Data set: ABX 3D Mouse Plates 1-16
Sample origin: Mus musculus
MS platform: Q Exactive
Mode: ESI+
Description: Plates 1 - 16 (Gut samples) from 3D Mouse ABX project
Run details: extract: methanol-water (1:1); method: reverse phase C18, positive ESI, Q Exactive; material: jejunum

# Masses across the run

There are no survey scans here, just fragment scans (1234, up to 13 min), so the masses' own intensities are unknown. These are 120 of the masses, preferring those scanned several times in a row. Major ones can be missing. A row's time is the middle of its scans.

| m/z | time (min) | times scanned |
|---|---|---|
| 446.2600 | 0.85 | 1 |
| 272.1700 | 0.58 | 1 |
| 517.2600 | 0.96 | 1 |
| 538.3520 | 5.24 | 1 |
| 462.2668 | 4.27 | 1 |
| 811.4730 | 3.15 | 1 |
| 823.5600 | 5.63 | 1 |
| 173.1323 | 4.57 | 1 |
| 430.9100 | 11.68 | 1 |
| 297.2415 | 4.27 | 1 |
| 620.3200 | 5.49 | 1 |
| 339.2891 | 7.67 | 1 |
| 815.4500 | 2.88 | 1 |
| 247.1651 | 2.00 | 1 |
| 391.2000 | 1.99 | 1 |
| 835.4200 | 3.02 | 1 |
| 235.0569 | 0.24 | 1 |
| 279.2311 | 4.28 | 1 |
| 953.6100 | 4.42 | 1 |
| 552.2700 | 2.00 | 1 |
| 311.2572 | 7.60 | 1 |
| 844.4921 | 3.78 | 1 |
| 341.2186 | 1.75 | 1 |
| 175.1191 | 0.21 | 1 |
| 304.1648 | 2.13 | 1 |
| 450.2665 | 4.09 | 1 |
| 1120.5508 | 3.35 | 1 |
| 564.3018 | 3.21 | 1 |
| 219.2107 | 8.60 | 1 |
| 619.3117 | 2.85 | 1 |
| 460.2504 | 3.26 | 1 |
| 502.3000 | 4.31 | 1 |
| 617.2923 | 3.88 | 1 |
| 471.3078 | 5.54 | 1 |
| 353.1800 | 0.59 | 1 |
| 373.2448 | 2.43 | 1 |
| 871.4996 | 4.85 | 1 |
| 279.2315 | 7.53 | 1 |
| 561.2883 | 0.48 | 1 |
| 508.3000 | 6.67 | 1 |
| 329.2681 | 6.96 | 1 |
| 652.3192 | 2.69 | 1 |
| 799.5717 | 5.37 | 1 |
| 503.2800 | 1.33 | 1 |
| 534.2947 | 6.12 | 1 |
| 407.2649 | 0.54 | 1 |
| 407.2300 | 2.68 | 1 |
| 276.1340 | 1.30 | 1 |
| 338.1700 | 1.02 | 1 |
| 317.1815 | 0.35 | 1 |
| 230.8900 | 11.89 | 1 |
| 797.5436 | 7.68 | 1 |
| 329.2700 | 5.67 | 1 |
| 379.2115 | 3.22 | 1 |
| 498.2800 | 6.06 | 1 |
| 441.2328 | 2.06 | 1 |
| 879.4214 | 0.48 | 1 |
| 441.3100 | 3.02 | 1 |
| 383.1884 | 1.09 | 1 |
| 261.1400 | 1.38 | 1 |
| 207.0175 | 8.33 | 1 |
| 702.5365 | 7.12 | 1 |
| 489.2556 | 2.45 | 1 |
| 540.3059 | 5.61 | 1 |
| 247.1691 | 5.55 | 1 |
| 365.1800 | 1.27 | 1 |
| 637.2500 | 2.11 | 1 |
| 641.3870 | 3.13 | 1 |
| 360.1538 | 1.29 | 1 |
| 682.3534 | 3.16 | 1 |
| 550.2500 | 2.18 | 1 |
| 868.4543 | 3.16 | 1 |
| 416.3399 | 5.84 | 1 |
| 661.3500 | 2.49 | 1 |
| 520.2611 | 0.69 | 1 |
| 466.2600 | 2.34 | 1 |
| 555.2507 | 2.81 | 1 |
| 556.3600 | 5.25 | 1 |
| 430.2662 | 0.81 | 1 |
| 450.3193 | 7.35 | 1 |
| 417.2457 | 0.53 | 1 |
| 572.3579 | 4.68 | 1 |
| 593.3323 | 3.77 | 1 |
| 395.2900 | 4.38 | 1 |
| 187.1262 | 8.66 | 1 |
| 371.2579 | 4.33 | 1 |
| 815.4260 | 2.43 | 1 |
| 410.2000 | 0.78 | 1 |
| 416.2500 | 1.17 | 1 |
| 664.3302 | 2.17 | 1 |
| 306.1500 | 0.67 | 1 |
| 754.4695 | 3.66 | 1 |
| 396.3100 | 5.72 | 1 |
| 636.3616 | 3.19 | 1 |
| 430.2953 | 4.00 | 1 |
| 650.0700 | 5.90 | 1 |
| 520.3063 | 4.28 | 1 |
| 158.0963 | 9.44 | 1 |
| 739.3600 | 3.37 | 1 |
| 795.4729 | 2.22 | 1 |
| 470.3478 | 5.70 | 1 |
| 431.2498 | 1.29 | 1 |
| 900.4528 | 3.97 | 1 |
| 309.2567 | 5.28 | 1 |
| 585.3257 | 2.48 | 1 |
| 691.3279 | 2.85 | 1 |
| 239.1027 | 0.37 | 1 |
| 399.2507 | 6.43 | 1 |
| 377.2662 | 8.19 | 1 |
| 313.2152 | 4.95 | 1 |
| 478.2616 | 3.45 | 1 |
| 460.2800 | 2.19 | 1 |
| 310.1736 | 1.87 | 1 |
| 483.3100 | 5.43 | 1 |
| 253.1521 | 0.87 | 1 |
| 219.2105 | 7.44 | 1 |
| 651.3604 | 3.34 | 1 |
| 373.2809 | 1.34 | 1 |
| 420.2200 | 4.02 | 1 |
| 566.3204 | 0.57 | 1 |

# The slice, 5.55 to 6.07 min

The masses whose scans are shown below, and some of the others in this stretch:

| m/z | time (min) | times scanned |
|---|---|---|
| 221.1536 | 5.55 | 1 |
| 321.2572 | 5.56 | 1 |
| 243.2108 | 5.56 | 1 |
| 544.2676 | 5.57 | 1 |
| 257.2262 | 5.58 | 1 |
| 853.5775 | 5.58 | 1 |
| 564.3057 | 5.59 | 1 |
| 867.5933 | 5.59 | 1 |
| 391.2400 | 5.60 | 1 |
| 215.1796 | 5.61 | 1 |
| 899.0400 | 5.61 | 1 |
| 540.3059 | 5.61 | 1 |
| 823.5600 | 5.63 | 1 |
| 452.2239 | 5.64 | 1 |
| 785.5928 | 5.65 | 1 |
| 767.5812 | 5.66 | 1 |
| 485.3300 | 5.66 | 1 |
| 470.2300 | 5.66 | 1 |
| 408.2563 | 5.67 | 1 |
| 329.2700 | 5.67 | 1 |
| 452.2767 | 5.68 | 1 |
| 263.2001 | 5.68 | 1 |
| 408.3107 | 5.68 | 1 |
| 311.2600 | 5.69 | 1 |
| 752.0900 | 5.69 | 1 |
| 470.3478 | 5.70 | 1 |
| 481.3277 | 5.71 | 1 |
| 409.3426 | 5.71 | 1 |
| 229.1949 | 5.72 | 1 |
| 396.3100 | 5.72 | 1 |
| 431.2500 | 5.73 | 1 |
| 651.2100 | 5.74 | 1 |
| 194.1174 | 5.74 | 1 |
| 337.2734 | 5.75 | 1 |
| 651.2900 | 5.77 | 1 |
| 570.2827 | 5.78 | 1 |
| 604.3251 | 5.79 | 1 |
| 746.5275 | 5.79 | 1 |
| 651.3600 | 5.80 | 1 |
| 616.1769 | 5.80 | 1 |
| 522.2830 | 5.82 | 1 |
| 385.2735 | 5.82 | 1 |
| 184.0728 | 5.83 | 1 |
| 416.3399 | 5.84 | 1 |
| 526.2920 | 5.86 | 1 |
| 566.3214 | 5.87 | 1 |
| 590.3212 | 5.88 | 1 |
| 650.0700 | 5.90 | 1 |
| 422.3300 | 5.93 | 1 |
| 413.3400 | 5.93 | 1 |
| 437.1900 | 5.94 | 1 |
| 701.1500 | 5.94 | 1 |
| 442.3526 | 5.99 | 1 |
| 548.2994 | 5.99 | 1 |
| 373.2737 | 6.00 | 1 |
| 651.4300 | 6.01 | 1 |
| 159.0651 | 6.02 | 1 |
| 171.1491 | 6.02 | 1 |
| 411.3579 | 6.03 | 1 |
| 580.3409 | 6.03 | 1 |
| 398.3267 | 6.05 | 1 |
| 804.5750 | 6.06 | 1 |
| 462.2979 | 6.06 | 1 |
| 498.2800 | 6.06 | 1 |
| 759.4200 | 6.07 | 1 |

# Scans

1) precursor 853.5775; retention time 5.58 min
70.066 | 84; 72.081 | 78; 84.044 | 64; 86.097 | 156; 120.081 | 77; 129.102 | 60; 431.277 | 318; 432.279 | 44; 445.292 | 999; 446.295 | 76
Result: Low-mass fragments fit 120.081 C8H10N+, 86.097 C5H12N+, 84.044 C4H6NO+, 72.081 C4H10N+, 70.066 C4H8N+. Commonly read as 86.097 (leucine or isoleucine immonium), though other structures fit.

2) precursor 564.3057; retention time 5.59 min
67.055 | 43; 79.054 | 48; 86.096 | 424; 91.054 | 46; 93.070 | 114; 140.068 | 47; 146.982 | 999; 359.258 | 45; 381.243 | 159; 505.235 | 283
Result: Likely the lipid LPC 20:5 (C28H48NO7P, [M+Na]+). Estimated probability 0.81.
Peak formulas, by exact mass:
  m/z 67.055 C5H7+
  m/z 79.054 C6H7+
  m/z 86.096 C5H12N+
  m/z 91.054 C7H7+
  m/z 93.070 C7H9+
  m/z 140.068 C5H11NNaO2+
  m/z 146.982 C2H5NaO4P+
  m/z 359.258 C23H35O3+
  m/z 381.243 C25H33O3+

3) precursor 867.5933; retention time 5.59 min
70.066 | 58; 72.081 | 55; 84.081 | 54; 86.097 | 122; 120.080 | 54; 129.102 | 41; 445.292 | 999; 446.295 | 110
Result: Low-mass fragments fit 120.080 C8H10N+, 86.097 C5H12N+, 84.081 C5H10N+, 72.081 C4H10N+, 70.066 C4H8N+.

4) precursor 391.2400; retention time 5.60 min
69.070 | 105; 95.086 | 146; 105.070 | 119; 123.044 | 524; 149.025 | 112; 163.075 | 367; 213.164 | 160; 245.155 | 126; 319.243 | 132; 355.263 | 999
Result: Losses from the precursor: HCl to 355.263. Low-mass fragments fit 123.044 C7H7O2+, 105.070 C8H9+, 95.086 C7H11+, 69.070 C5H9+.

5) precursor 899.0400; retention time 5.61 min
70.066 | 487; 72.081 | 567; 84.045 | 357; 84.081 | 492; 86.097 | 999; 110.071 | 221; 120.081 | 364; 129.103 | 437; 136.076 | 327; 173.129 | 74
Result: Low-mass fragments fit 136.076 C8H10NO+, 120.081 C8H10N+, 110.071 C5H8N3+, 86.097 C5H12N+, 84.081 C5H10N+, 84.045 C4H6NO+, 72.081 C4H10N+, 70.066 C4H8N+. Commonly read as 136.076 (tyrosine immonium), 120.081 (phenylalanine immonium), 110.071 (histidine immonium), though other structures fit.

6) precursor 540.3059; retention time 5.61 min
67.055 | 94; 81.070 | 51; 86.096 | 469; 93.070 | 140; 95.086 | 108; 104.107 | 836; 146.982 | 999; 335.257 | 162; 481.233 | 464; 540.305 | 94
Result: A weak lead: LPC 18:3, C26H48NO7P, [M+Na]+. Estimated probability 0.64.
Peak formulas, by exact mass:
  m/z 67.055 C5H7+
  m/z 81.070 C6H9+
  m/z 86.096 C5H12N+
  m/z 93.070 C7H9+
  m/z 95.086 C7H11+
  m/z 104.107 C5H14NO+
  m/z 146.982 C2H5NaO4P+
  m/z 335.257 C21H35O3+
  m/z 481.233 C23H39NaO7P+ (loss of C3H9N)
  m/z 540.305 precursor

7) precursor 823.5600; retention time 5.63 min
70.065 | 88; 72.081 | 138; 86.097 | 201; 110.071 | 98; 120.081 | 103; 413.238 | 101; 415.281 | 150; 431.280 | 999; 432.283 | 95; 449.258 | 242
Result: Low-mass fragments fit 120.081 C8H10N+, 110.071 C5H8N3+, 86.097 C5H12N+, 72.081 C4H10N+, 70.065 C4H8N+. Commonly read as 86.097 (leucine or isoleucine immonium), though other structures fit.

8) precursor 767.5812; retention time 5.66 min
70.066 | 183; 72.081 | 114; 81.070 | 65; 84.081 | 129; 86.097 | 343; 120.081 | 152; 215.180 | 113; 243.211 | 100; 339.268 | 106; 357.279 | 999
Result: Low-mass fragments fit 120.081 C8H10N+, 86.097 C5H12N+, 84.081 C5H10N+, 81.070 C6H9+, 72.081 C4H10N+, 70.066 C4H8N+. Commonly read as 120.081 (phenylalanine immonium), 86.097 (leucine or isoleucine immonium), 70.066 (proline immonium), though other structures fit.

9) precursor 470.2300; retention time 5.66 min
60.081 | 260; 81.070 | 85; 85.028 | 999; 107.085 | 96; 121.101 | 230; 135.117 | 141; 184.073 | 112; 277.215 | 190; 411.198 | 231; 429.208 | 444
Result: Low-mass fragments fit 135.117 C10H15+, 121.101 C9H13+, 107.085 C8H11+, 85.028 C4H5O2+, 81.070 C6H9+, 60.081 C3H10N+. Commonly read as 85.028 (the acylcarnitine marker), though other structures fit.

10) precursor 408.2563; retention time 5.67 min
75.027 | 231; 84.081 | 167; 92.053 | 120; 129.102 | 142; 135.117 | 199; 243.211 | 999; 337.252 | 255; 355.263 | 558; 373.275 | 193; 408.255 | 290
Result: Ion formula probably C23H38NO3S+. Estimated probability 0.57.
Peak formulas, by exact mass:
  m/z 75.027 C3H7S+
  m/z 84.081 C5H10N+
  m/z 92.053 C3H10NS+
  m/z 135.117 C10H15+
  m/z 243.211 C18H27+ (loss of C5H11NO3S)
  m/z 408.255 precursor
Possible structures for C23H37NO3S [M+H]+ (probability):
  0.11 CSCCNC(=O)C1CC23CCC4C(C)(C(=O)O)CCCC4(C)C2CCC1C3 (in silico)
  0.89 not listed

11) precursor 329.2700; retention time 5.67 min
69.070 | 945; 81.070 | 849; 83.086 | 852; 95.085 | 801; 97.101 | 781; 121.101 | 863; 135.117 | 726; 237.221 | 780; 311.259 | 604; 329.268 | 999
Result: Lipid MG 16:1 (C19H36O4, [M+H]+); chains and positions are not fixed. Estimated probability 0.98.
Peak formulas, by exact mass:
  m/z 69.070 C5H9+
  m/z 81.070 C6H9+
  m/z 83.086 C6H11+
  m/z 95.085 C7H11+
  m/z 97.101 C7H13+
  m/z 121.101 C9H13+
  m/z 135.117 C10H15+
  m/z 237.221 C16H29O+ (loss of C3H8O3)
  m/z 311.259 C19H35O3+ (loss of H2O)
  m/z 329.268 precursor

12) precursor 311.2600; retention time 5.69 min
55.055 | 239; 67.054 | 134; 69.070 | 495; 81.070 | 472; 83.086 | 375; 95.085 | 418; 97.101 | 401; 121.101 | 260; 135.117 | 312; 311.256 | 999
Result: Elutes with scan 11, and together they fit one molecule, C19H36O4, as [M+H]+ there and [M+H-H2O]+ here. Without that clue: Low-mass fragments fit 135.117 C10H15+, 97.101 C7H13+, 95.085 C7H11+, 83.086 C6H11+, 81.070 C6H9+, 69.070 C5H9+, 67.054 C5H7+, 55.055 C4H7+.

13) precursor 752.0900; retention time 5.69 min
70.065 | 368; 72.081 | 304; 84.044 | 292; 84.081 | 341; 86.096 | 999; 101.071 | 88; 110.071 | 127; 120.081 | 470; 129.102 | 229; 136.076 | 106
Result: Low-mass fragments fit 136.076 C8H10NO+, 120.081 C8H10N+, 110.071 C5H8N3+, 101.071 C4H9N2O+, 86.096 C5H12N+, 84.081 C5H10N+, 84.044 C4H6NO+, 72.081 C4H10N+, 70.065 C4H8N+. Commonly read as 120.081 (phenylalanine immonium), 86.096 (leucine or isoleucine immonium), 84.081 (lysine or pipecolate immonium), though other structures fit.

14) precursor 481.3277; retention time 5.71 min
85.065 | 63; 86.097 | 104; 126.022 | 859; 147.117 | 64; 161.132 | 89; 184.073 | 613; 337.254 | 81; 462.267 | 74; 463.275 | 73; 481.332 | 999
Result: Low-mass fragments fit 161.132 C12H17+, 147.117 C11H15+, 86.097 C5H12N+, 85.065 C5H9O+.

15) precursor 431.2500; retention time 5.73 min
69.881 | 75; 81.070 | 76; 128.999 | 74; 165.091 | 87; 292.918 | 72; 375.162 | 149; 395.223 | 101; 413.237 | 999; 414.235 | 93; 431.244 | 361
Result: Ion formula probably C28H32FN2O+. This scan alone may not settle the call. Estimated probability 0.73.
Peak formulas, by exact mass:
  m/z 81.070 C6H9+
  m/z 395.223 C28H29NO+•
  m/z 413.237 C28H30FN2+ (loss of H2O)

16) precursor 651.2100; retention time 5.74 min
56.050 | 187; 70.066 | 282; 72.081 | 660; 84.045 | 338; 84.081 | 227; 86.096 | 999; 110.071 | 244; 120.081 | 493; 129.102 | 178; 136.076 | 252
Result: Low-mass fragments fit 136.076 C8H10NO+, 120.081 C8H10N+, 110.071 C5H8N3+, 86.096 C5H12N+, 84.081 C5H10N+, 84.045 C4H6NO+, 72.081 C4H10N+, 70.066 C4H8N+, 56.050 C3H6N+. Commonly read as 136.076 (tyrosine immonium), 120.081 (phenylalanine immonium), 110.071 (histidine immonium), though other structures fit.

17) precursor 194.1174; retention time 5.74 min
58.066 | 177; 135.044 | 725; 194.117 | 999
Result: Tentatively (4-carboxyphenyl)methyl-trimethylazanium, C[N+](C)(C)Cc1ccc(C(=O)O)cc1 (C11H16NO2, [M]+). Estimated probability 0.57.
Peak formulas, by exact mass:
  m/z 58.066 C3H8N+ (loss of C8H8O2)
  m/z 135.044 C8H7O2+ (loss of C3H9N)
  m/z 194.117 precursor
Possible structures for C11H16NO2 [M]+ (probability):
  0.57 (4-carboxyphenyl)methyl-trimethylazanium, C[N+](C)(C)Cc1ccc(C(=O)O)cc1
  0.06 (3-carboxyphenyl)methyl-trimethylazanium, C[N+](C)(C)Cc1cccc(C(=O)O)c1
  0.37 not listed

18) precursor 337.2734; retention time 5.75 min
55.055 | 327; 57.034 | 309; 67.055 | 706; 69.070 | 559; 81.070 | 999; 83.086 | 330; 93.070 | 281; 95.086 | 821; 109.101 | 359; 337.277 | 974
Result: Tentative formulas, best first: C21H37O3+, score 0.85. Assuming C21H37O3+: assigned ions: 109.101 C8H13+, 95.086 C7H11+, 93.070 C7H9+, 83.086 C6H11+, 81.070 C6H9+, 69.070 C5H9+, 67.055 C5H7+, 57.034 C3H5O+, 55.055 C4H7+.

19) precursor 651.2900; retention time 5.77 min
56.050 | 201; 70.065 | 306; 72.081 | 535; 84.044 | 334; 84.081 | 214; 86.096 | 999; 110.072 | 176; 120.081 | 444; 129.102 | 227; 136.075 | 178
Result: Low-mass fragments fit 120.081 C8H10N+, 86.096 C5H12N+, 84.081 C5H10N+, 84.044 C4H6NO+, 72.081 C4H10N+, 70.065 C4H8N+, 56.050 C3H6N+. Commonly read as 120.081 (phenylalanine immonium), 86.096 (leucine or isoleucine immonium), 84.081 (lysine or pipecolate immonium), though other structures fit.

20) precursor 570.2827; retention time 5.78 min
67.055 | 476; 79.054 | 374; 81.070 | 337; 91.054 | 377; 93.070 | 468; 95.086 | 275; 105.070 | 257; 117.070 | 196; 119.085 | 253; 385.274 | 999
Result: Likely the lipid LPS 22:6 (C28H44NO9P, [M+H]+). Estimated probability 0.87.
Peak formulas, by exact mass:
  m/z 67.055 C5H7+
  m/z 79.054 C6H7+
  m/z 81.070 C6H9+
  m/z 91.054 C7H7+
  m/z 93.070 C7H9+
  m/z 95.086 C7H11+
  m/z 105.070 C8H9+
  m/z 117.070 C9H9+
  m/z 119.085 C9H11+
  m/z 385.274 C25H37O3+ (loss of C3H8NO6P)

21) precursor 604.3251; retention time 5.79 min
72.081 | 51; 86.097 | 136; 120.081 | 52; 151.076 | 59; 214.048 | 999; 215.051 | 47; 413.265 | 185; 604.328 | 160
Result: Likely formula C34H47NO7 ([M+Na]+, ion C34H47NNaO7+). Estimated probability 0.82.
Peak formulas, by exact mass:
  m/z 72.081 C4H10N+
  m/z 86.097 C5H12N+
  m/z 120.081 C8H10N+
  m/z 151.076 C9H11O2+
  m/z 214.048 C10H9NNaO3+
  m/z 413.265 C24H38NaO4+ (loss of C10H9NO3)
  m/z 604.328 precursor
Possible structures for C34H47NO7 [M+Na]+ (probability):
  0.17 CC(CCC(=O)O)C1CCC2C3C(O)CC4CC(OC(=O)CC5C(=O)Nc6ccccc65)CCC4(C)C3CC(O)C12C (in silico)
  0.83 not listed

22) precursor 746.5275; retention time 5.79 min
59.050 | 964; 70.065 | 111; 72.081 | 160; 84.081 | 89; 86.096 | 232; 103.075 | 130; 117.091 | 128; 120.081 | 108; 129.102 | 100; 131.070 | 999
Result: Ion formula probably C36H76NO14+. Estimated probability 0.78.
Peak formulas, by exact mass:
  m/z 59.050 C3H7O+
  m/z 103.075 C5H11O2+
  m/z 117.091 C6H13O2+
  m/z 131.070 C6H11O3+

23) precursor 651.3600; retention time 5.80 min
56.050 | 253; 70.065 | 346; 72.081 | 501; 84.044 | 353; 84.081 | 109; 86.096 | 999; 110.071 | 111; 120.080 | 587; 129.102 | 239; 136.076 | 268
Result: Low-mass fragments fit 136.076 C8H10NO+, 120.080 C8H10N+, 110.071 C5H8N3+, 86.096 C5H12N+, 84.081 C5H10N+, 84.044 C4H6NO+, 72.081 C4H10N+, 70.065 C4H8N+, 56.050 C3H6N+. Commonly read as 136.076 (tyrosine immonium), 120.080 (phenylalanine immonium), 86.096 (leucine or isoleucine immonium), though other structures fit.

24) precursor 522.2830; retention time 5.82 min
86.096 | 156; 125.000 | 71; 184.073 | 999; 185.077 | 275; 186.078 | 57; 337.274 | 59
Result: Likely the lipid LPS 18:2 (C24H44NO9P, [M+H]+). This scan alone may not settle the call. Estimated probability 0.81.
Peak formulas, by exact mass:
  m/z 86.096 C5H12N+
  m/z 125.000 C2H6O4P+
  m/z 184.073 C5H15NO4P+
  m/z 337.274 C21H37O3+ (loss of C3H8NO6P)

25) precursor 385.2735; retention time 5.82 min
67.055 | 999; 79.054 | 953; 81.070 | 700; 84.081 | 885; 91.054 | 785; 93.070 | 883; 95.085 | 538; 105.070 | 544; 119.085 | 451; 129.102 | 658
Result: Low-mass fragments fit 119.085 C9H11+, 105.070 C8H9+, 95.085 C7H11+, 93.070 C7H9+, 91.054 C7H7+, 84.081 C5H10N+, 81.070 C6H9+, 79.054 C6H7+, 67.055 C5H7+. Commonly read as 91.054 (benzyl or tropylium), 84.081 (lysine or pipecolate immonium), though other structures fit.

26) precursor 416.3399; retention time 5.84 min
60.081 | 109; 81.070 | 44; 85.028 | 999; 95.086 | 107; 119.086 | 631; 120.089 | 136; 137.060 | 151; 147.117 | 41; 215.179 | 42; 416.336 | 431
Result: Low-mass fragments fit 119.086 C9H11+, 95.086 C7H11+, 85.028 C4H5O2+, 60.081 C3H10N+. Commonly read as 85.028 (the acylcarnitine marker), though other structures fit.

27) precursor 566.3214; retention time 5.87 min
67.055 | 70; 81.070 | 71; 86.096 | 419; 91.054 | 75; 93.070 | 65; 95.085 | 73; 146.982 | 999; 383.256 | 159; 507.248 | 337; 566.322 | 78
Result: Likely formula C28H50NO7P ([M+Na]+, ion C28H50NNaO7P+). Estimated probability 0.98. Likely class: Glycerophospholipids.
Peak formulas, by exact mass:
  m/z 67.055 C5H7+
  m/z 81.070 C6H9+
  m/z 86.096 C5H12N+
  m/z 91.054 C7H7+
  m/z 93.070 C7H9+
  m/z 95.085 C7H11+
  m/z 146.982 C2H5NaO4P+
  m/z 507.248 C25H41NaO7P+ (loss of C3H9N)
  m/z 566.322 precursor

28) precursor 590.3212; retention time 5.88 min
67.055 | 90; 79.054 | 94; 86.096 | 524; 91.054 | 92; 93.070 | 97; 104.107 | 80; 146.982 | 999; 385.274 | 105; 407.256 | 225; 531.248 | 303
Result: A weak lead: LPC 22:6, C30H50NO7P, [M+Na]+. Estimated probability 0.60.
Peak formulas, by exact mass:
  m/z 67.055 C5H7+
  m/z 79.054 C6H7+
  m/z 86.096 C5H12N+
  m/z 91.054 C7H7+
  m/z 93.070 C7H9+
  m/z 104.107 C5H14NO+
  m/z 146.982 C2H5NaO4P+
  m/z 385.274 C25H37O3+
  m/z 531.248 C27H41NaO7P+ (loss of C3H9N)

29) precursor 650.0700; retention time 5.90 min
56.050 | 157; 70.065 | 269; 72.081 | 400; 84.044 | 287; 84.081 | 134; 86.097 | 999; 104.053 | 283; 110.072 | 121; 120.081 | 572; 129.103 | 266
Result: Low-mass fragments fit 120.081 C8H10N+, 86.097 C5H12N+, 84.081 C5H10N+, 84.044 C4H6NO+, 72.081 C4H10N+, 70.065 C4H8N+, 56.050 C3H6N+. Commonly read as 120.081 (phenylalanine immonium), 86.097 (leucine or isoleucine immonium), 84.044 (glutamate or glutamine fragment), though other structures fit.

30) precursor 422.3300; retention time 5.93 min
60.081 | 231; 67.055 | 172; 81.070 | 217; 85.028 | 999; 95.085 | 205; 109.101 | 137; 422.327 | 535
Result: Low-mass fragments fit 109.101 C8H13+, 95.085 C7H11+, 85.028 C4H5O2+, 81.070 C6H9+, 67.055 C5H7+, 60.081 C3H10N+. Commonly read as 85.028 (the acylcarnitine marker), though other structures fit. Tentative formulas, best first: C22H48NO4S+, score 0.27.

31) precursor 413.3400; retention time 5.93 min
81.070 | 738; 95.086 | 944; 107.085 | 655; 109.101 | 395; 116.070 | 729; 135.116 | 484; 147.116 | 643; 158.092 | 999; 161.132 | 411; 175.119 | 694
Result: Low-mass fragments fit 161.132 C12H17+, 158.092 C6H12N3O2+, 147.116 C11H15+, 116.070 C5H10NO2+, 109.101 C8H13+, 107.085 C8H11+, 95.086 C7H11+, 81.070 C6H9+.

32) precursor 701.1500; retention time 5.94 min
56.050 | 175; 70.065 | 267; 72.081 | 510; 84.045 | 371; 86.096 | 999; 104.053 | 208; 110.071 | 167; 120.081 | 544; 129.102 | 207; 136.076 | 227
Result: Low-mass fragments fit 136.076 C8H10NO+, 120.081 C8H10N+, 86.096 C5H12N+, 84.045 C4H6NO+, 72.081 C4H10N+, 70.065 C4H8N+, 56.050 C3H6N+. Commonly read as 136.076 (tyrosine immonium), 120.081 (phenylalanine immonium), 86.096 (leucine or isoleucine immonium), though other structures fit.

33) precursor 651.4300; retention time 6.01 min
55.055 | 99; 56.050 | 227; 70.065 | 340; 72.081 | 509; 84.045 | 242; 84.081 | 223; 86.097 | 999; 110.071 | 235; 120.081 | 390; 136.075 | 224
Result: Low-mass fragments fit 120.081 C8H10N+, 110.071 C5H8N3+, 86.097 C5H12N+, 84.081 C5H10N+, 84.045 C4H6NO+, 72.081 C4H10N+, 70.065 C4H8N+, 56.050 C3H6N+, 55.055 C4H7+. Commonly read as 120.081 (phenylalanine immonium), 110.071 (histidine immonium), 86.097 (leucine or isoleucine immonium), though other structures fit.

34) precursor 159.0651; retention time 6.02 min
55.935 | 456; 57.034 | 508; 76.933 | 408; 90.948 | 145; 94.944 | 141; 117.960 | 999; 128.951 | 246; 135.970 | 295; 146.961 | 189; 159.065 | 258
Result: Likely formula C7H10O4 ([M+H]+, ion C7H11O4+). Some main peaks are unassigned, so the spectrum may be mixed.

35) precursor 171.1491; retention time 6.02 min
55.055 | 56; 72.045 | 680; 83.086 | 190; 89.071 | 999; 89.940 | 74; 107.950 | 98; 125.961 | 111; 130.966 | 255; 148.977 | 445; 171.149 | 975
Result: Tentatively 3-Cyclohexyl-1,1-dimethylurea, CN(C)C(=O)NC1CCCCC1 or a related isomer (C9H18N2O, [M+H]+). Estimated probability 0.65.
Peak formulas, by exact mass:
  m/z 55.055 C4H7+ (loss of C5H12N2O)
  m/z 72.045 C3H6NO+ (loss of C6H13N)
  m/z 83.086 C6H11+ (loss of C3H8N2O)
  m/z 89.071 C3H9N2O+ (loss of C6H10)
  m/z 171.149 precursor
Possible structures for C9H18N2O [M+H]+ (probability):
  0.35 3-Cyclohexyl-1,1-dimethylurea, CN(C)C(=O)NC1CCCCC1
  0.65 not listed

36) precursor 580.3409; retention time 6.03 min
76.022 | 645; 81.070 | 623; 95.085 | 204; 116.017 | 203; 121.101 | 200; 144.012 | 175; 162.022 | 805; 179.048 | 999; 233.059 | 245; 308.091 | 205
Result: Ion formula probably C30H50N3O6S+. Estimated probability 0.89.
Peak formulas, by exact mass:
  m/z 76.022 C2H6NS+
  m/z 81.070 C6H9+
  m/z 95.085 C7H11+
  m/z 116.017 C4H6NOS+
  m/z 121.101 C9H13+
  m/z 144.012 C5H6NO2S+
  m/z 162.022 C5H8NO3S+

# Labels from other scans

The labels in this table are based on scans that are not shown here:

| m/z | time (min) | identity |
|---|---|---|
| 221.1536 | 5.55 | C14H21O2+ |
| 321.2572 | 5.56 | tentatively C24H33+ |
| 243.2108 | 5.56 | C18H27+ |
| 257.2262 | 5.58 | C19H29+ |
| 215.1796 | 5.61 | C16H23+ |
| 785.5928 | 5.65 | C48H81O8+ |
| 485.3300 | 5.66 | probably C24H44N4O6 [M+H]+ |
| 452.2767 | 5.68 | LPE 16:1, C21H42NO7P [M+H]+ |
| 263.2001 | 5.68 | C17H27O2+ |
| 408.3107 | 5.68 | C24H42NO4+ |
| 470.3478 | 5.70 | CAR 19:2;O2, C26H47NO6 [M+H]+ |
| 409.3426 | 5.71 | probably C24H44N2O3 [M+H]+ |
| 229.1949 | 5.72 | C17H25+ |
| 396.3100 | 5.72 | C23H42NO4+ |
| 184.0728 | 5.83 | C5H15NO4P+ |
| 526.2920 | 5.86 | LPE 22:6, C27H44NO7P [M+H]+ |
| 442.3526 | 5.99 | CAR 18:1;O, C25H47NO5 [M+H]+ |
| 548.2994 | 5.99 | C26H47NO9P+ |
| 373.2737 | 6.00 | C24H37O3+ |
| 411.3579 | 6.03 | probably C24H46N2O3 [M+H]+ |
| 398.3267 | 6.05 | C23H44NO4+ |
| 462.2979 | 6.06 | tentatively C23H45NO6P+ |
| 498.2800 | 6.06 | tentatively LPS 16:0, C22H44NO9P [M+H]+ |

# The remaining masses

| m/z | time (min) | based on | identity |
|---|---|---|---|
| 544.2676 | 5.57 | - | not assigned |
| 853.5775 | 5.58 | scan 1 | not assigned |
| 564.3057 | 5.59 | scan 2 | likely LPC 20:5, C28H48NO7P [M+Na]+ |
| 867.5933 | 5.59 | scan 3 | not assigned |
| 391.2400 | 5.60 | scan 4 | not assigned |
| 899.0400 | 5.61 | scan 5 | not assigned |
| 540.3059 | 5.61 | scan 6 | tentatively LPC 18:3, C26H48NO7P [M+Na]+ |
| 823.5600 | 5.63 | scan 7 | not assigned |
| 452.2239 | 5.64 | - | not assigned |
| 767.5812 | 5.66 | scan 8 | not assigned |
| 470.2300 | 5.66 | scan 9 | not assigned |
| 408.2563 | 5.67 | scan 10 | tentatively C23H38NO3S+ |
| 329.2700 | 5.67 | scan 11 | MG 16:1, C19H36O4 [M+H]+ |
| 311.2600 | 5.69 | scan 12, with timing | probably [M+H-H2O]+ of the molecule that gives 329.2700 (MG 16:1) |
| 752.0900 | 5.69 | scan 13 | not assigned |
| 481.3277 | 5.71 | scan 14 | not assigned |
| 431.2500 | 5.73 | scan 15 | tentatively C28H32FN2O+ |
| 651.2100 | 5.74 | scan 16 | not assigned |
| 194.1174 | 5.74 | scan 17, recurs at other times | tentatively (4-carboxyphenyl)methyl-trimethylazanium, C11H16NO2 [M]+, usually a lab contaminant (perhaps background, or a peak's tail) |
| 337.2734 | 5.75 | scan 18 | not assigned |
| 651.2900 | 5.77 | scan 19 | not assigned |
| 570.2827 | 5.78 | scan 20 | likely LPS 22:6, C28H44NO9P [M+H]+ |
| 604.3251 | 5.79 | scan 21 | probably C34H47NO7 [M+Na]+ |
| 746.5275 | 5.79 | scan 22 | tentatively C36H76NO14+ |
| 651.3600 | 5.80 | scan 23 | not assigned |
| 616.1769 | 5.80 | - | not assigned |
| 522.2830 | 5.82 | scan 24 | likely LPS 18:2, C24H44NO9P [M+H]+ |
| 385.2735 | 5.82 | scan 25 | not assigned |
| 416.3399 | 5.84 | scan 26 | not assigned |
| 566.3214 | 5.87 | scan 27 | probably C28H50NO7P [M+Na]+ |
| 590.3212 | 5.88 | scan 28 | tentatively LPC 22:6, C30H50NO7P [M+Na]+ |
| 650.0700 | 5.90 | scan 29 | not assigned |
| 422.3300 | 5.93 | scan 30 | not assigned |
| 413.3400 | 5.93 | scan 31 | not assigned |
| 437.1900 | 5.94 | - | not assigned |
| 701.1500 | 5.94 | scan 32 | not assigned |
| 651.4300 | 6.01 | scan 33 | not assigned |
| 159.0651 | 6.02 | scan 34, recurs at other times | probably C7H10O4 [M+H]+ (the spectrum may be mixed) (perhaps background, or a peak's tail) |
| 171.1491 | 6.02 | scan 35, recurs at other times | tentatively 3-Cyclohexyl-1,1-dimethylurea or an isomer, C9H18N2O [M+H]+ (perhaps background, or a peak's tail) |
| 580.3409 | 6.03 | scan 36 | tentatively C30H50N3O6S+ |
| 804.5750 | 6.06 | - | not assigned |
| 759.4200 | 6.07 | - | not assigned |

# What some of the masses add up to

- At 5.67 min, 2 masses probably come from one molecule, MG 16:1 (C19H36O4): 329.2700 [M+H]+ and 311.2600 [M+H-H2O]+.